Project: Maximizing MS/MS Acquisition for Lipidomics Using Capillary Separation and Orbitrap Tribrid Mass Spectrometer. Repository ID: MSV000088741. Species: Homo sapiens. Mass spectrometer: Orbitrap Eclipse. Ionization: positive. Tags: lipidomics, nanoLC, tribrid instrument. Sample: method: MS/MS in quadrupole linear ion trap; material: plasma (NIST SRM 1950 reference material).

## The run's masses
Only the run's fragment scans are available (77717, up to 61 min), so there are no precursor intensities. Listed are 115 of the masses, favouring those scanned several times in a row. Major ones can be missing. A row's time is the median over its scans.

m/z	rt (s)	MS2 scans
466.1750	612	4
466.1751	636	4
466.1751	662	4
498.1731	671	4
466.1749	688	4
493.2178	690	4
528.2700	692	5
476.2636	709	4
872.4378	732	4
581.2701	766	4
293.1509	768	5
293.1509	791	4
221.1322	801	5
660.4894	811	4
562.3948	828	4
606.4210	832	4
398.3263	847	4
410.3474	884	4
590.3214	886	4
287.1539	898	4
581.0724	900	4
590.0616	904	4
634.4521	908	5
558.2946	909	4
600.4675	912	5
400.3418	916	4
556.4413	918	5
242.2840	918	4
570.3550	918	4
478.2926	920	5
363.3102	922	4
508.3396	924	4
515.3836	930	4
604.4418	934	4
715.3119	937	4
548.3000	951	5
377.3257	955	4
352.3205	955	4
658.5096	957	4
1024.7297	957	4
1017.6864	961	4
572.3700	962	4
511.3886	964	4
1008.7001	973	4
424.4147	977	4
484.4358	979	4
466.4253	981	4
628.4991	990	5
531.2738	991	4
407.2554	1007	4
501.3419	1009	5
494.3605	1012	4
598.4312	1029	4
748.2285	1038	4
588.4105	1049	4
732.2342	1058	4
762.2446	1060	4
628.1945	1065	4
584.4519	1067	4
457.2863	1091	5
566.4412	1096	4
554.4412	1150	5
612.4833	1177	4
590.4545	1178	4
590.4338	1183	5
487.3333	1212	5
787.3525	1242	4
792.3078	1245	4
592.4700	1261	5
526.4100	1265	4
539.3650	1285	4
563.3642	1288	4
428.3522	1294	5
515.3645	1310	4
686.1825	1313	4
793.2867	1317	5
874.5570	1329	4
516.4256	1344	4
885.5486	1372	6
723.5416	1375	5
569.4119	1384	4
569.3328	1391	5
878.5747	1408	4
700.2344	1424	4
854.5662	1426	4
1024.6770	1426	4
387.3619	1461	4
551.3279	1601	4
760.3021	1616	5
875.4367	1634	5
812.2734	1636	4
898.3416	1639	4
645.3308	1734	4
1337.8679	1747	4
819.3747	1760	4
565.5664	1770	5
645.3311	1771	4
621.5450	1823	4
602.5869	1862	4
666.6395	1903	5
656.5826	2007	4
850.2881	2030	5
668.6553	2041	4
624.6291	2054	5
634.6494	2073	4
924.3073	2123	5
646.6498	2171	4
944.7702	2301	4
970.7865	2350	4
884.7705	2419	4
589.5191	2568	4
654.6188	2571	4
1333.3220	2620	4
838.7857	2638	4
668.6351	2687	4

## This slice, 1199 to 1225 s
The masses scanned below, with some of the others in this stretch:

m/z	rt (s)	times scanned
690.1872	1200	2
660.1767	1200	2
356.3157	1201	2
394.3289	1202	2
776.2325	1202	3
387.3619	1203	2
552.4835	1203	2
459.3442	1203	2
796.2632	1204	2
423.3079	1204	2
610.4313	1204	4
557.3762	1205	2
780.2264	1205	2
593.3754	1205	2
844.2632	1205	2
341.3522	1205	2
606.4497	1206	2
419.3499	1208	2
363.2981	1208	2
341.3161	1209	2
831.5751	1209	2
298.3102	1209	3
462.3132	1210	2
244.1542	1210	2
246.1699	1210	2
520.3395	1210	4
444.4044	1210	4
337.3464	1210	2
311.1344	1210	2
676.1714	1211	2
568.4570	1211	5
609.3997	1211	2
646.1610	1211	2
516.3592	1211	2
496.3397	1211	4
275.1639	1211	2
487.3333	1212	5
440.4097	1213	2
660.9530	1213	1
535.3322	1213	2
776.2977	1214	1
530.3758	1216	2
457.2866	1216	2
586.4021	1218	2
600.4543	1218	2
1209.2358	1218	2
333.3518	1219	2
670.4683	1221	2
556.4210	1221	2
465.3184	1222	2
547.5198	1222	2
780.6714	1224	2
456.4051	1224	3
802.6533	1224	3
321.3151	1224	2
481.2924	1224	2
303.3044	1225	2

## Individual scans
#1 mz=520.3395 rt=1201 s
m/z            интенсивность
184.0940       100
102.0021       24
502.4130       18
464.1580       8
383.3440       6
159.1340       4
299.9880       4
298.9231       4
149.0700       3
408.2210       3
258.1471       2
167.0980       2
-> Best ion formula, uncertain: C26H51NO7P+. A better scan would help confirm this.

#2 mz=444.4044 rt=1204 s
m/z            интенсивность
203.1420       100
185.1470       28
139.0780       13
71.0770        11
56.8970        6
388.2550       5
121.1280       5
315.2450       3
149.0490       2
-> Best ion formula, uncertain: C26H54NO4+.
Assigned peaks:
- 203.1420 = C14H19O+

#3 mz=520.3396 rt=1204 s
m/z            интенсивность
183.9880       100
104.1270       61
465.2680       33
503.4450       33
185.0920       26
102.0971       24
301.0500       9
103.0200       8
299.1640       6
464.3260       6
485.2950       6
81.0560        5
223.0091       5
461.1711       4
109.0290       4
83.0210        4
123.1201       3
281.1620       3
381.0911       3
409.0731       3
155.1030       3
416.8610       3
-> Best ion formula, uncertain: C26H51NO7P+. Some main peaks are unassigned, so the spectrum may be mixed.

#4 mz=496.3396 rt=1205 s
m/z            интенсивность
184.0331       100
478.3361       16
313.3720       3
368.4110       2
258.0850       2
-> Ion formula C24H51NO7P+; adduct and structure open. A better scan would help confirm this. Some main peaks are unassigned, so the spectrum may be mixed.

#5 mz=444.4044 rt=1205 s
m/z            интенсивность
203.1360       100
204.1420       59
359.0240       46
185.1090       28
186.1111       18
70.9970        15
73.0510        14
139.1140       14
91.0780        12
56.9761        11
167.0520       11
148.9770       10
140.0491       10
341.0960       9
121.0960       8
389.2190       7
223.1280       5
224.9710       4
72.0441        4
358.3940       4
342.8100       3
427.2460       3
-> Best ion formula, uncertain: C26H54NO4+. Some main peaks are unassigned, so the spectrum may be mixed.

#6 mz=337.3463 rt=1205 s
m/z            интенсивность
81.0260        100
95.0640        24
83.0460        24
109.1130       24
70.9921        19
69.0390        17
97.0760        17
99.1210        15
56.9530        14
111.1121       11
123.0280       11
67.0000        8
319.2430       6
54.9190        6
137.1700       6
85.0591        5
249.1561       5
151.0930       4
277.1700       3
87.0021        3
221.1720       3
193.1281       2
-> Ion formula C23H45O+; adduct and structure open. A better scan would help confirm this. Some main peaks are unassigned, so the spectrum may be mixed.

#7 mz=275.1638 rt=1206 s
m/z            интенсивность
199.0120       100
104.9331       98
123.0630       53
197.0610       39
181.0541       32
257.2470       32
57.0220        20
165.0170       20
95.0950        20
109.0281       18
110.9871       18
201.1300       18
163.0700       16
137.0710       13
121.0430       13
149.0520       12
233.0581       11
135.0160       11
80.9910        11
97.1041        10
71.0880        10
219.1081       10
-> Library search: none. Formula: undetermined.

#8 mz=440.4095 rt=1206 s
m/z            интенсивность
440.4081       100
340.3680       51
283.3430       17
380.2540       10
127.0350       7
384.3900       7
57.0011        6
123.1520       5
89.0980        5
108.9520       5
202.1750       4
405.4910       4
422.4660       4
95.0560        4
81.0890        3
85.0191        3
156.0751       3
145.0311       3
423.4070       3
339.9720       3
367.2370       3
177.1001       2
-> Best ion formula, uncertain: C27H54NO3+.

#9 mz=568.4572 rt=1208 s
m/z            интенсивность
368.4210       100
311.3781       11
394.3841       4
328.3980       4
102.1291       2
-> Best ion formula, uncertain: C33H62NO6+. A better scan would help confirm this.

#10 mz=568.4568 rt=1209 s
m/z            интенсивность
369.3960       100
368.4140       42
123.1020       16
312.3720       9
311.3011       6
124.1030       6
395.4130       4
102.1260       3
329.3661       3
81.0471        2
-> C33H62NO6+; most likely C33H61NO6 as [M+H]+. No structure assigned. A better scan would help confirm this.
Chance of each structure for C33H61NO6 [M+H]+:
- CCCCCCCCCCCCCCCCCC(=O)OCCN1C(C)(C)CC(OC(=O)CCC(=O)O)CC1(C)C (in silico), p=15%
- none of these, p=85%

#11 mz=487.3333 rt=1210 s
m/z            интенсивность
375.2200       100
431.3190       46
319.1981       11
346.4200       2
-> Ion formula C30H48O3P+; adduct and structure open. A better scan would help confirm this. Some main peaks are unassigned, so the spectrum may be mixed.

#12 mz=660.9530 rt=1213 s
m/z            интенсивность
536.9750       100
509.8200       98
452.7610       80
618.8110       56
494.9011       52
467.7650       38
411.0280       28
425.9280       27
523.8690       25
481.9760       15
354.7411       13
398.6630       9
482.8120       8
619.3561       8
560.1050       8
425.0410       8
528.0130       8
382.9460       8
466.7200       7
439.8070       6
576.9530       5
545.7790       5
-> Likely inorganic or metal-containing ion.

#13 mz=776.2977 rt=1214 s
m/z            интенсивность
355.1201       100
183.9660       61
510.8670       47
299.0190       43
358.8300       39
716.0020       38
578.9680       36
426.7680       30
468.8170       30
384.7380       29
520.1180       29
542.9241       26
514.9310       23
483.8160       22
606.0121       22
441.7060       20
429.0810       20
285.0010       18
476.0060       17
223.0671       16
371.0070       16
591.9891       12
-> Best ion formula, uncertain: C34H50NO19+. Some main peaks are unassigned, so the spectrum may be mixed.

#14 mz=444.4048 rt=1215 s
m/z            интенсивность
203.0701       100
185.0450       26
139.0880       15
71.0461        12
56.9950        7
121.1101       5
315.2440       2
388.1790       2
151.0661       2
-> Best ion formula, uncertain: C26H54NO4+.

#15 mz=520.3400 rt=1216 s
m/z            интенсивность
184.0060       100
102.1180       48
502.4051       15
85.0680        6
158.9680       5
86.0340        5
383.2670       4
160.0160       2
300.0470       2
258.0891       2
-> Best ion formula, uncertain: C26H51NO7P+. Likely class: Glycerophospholipids.
Assigned peaks:
- 158.9680 = CH4O7P+

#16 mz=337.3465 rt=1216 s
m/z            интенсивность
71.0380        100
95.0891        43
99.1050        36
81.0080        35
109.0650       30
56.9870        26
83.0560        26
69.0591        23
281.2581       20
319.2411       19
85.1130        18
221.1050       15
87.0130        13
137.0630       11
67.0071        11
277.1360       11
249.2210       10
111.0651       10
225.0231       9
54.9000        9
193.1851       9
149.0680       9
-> Ion formula C23H45O+; adduct and structure open. A better scan would help confirm this. Some main peaks are unassigned, so the spectrum may be mixed.

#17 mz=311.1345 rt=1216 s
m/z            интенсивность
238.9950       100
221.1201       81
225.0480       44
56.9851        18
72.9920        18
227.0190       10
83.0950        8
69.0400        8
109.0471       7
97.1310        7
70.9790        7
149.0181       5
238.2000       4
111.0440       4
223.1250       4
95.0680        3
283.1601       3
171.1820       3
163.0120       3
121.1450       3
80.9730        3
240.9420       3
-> Likely siloxane background ion. A better scan would help confirm this.

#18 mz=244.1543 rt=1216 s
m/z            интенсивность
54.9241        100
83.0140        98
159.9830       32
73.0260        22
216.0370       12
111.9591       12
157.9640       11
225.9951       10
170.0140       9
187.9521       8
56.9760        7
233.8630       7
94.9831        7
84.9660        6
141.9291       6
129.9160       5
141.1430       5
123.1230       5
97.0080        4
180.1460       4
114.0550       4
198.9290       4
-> Best ion formula, uncertain: C12H22NO4+. Some main peaks are unassigned, so the spectrum may be mixed.

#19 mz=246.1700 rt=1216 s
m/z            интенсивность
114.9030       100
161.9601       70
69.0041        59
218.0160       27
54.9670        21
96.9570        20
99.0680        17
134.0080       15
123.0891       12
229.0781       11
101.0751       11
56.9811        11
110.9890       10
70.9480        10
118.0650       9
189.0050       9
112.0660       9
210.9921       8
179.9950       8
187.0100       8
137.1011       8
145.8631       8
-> Best ion formula, uncertain: C12H24NO4+. Some main peaks are unassigned, so the spectrum may be mixed.

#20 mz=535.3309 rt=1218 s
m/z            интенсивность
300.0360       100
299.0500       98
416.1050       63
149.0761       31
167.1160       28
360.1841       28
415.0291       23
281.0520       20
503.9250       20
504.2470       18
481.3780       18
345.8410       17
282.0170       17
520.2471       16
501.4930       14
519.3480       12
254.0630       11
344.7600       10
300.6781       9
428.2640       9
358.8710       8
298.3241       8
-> Best ion formula, uncertain: C32H49NaO3P+. Another ion of the same compound would help confirm this. Some main peaks are unassigned, so the spectrum may be mixed.

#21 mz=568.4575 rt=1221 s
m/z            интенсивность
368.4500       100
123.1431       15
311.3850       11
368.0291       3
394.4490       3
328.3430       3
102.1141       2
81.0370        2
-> Best ion formula, uncertain: C33H62NO6+. A better scan would help confirm this. Some main peaks are unassigned, so the spectrum may be mixed.

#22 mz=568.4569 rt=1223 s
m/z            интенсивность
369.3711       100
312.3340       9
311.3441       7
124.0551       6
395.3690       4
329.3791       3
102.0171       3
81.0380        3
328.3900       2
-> Best ion formula, uncertain: C33H62NO6+. A better scan would help confirm this.
Assigned peaks:
- 369.3711 = C24H49O2+

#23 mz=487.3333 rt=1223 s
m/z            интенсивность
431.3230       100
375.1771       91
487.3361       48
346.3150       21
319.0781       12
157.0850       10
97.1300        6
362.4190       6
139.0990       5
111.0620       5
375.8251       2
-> Best ion formula, uncertain: C30H48O3P+. A better scan would help confirm this. Some main peaks are unassigned, so the spectrum may be mixed.

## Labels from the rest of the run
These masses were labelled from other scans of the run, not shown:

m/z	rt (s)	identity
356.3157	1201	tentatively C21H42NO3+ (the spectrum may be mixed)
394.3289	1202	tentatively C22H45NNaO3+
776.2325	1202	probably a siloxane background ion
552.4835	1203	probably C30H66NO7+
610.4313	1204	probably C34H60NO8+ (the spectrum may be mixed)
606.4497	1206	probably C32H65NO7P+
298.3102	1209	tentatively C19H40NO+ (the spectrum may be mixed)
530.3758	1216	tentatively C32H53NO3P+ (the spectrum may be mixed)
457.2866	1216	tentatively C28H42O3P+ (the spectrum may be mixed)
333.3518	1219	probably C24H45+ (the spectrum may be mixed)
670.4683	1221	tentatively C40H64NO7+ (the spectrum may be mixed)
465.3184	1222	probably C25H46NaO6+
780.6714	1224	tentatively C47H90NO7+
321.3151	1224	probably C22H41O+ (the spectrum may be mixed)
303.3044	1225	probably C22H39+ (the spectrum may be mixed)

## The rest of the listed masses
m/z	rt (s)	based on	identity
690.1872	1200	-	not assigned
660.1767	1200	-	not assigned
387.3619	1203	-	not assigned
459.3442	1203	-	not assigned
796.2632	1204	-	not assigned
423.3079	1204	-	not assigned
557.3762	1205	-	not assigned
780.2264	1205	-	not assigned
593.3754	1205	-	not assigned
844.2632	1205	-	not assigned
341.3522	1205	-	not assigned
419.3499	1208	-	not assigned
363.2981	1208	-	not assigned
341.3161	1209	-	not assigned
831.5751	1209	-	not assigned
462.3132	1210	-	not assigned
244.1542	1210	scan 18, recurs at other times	tentatively C12H22NO4+ (the spectrum may be mixed) (perhaps background, or a peak's tail)
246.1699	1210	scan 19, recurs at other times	tentatively C12H24NO4+ (the spectrum may be mixed) (perhaps background, or a peak's tail)
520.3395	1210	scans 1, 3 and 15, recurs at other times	tentatively C26H51NO7P+ (perhaps background, or a peak's tail)
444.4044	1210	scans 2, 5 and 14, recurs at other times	tentatively C26H54NO4+ (perhaps background, or a peak's tail)
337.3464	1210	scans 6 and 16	probably C23H45O+ (the spectrum may be mixed)
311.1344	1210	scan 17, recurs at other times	probably a siloxane background ion (perhaps background, or a peak's tail)
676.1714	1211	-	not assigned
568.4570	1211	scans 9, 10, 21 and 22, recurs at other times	probably C33H61NO6 [M+H]+ (perhaps background, or a peak's tail)
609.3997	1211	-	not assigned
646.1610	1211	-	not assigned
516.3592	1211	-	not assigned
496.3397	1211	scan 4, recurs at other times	probably C24H51NO7P+ (the spectrum may be mixed) (perhaps background, or a peak's tail)
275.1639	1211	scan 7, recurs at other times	not assigned (perhaps background, or a peak's tail)
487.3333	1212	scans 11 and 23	probably C30H48O3P+ (the spectrum may be mixed)
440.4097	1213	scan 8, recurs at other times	tentatively C27H54NO3+ (perhaps background, or a peak's tail)
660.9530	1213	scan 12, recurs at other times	probably an inorganic or metal-containing ion (perhaps background, or a peak's tail)
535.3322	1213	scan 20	tentatively C32H49NaO3P+ (the spectrum may be mixed)
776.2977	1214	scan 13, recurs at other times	tentatively C34H50NO19+ (the spectrum may be mixed) (perhaps background, or a peak's tail)
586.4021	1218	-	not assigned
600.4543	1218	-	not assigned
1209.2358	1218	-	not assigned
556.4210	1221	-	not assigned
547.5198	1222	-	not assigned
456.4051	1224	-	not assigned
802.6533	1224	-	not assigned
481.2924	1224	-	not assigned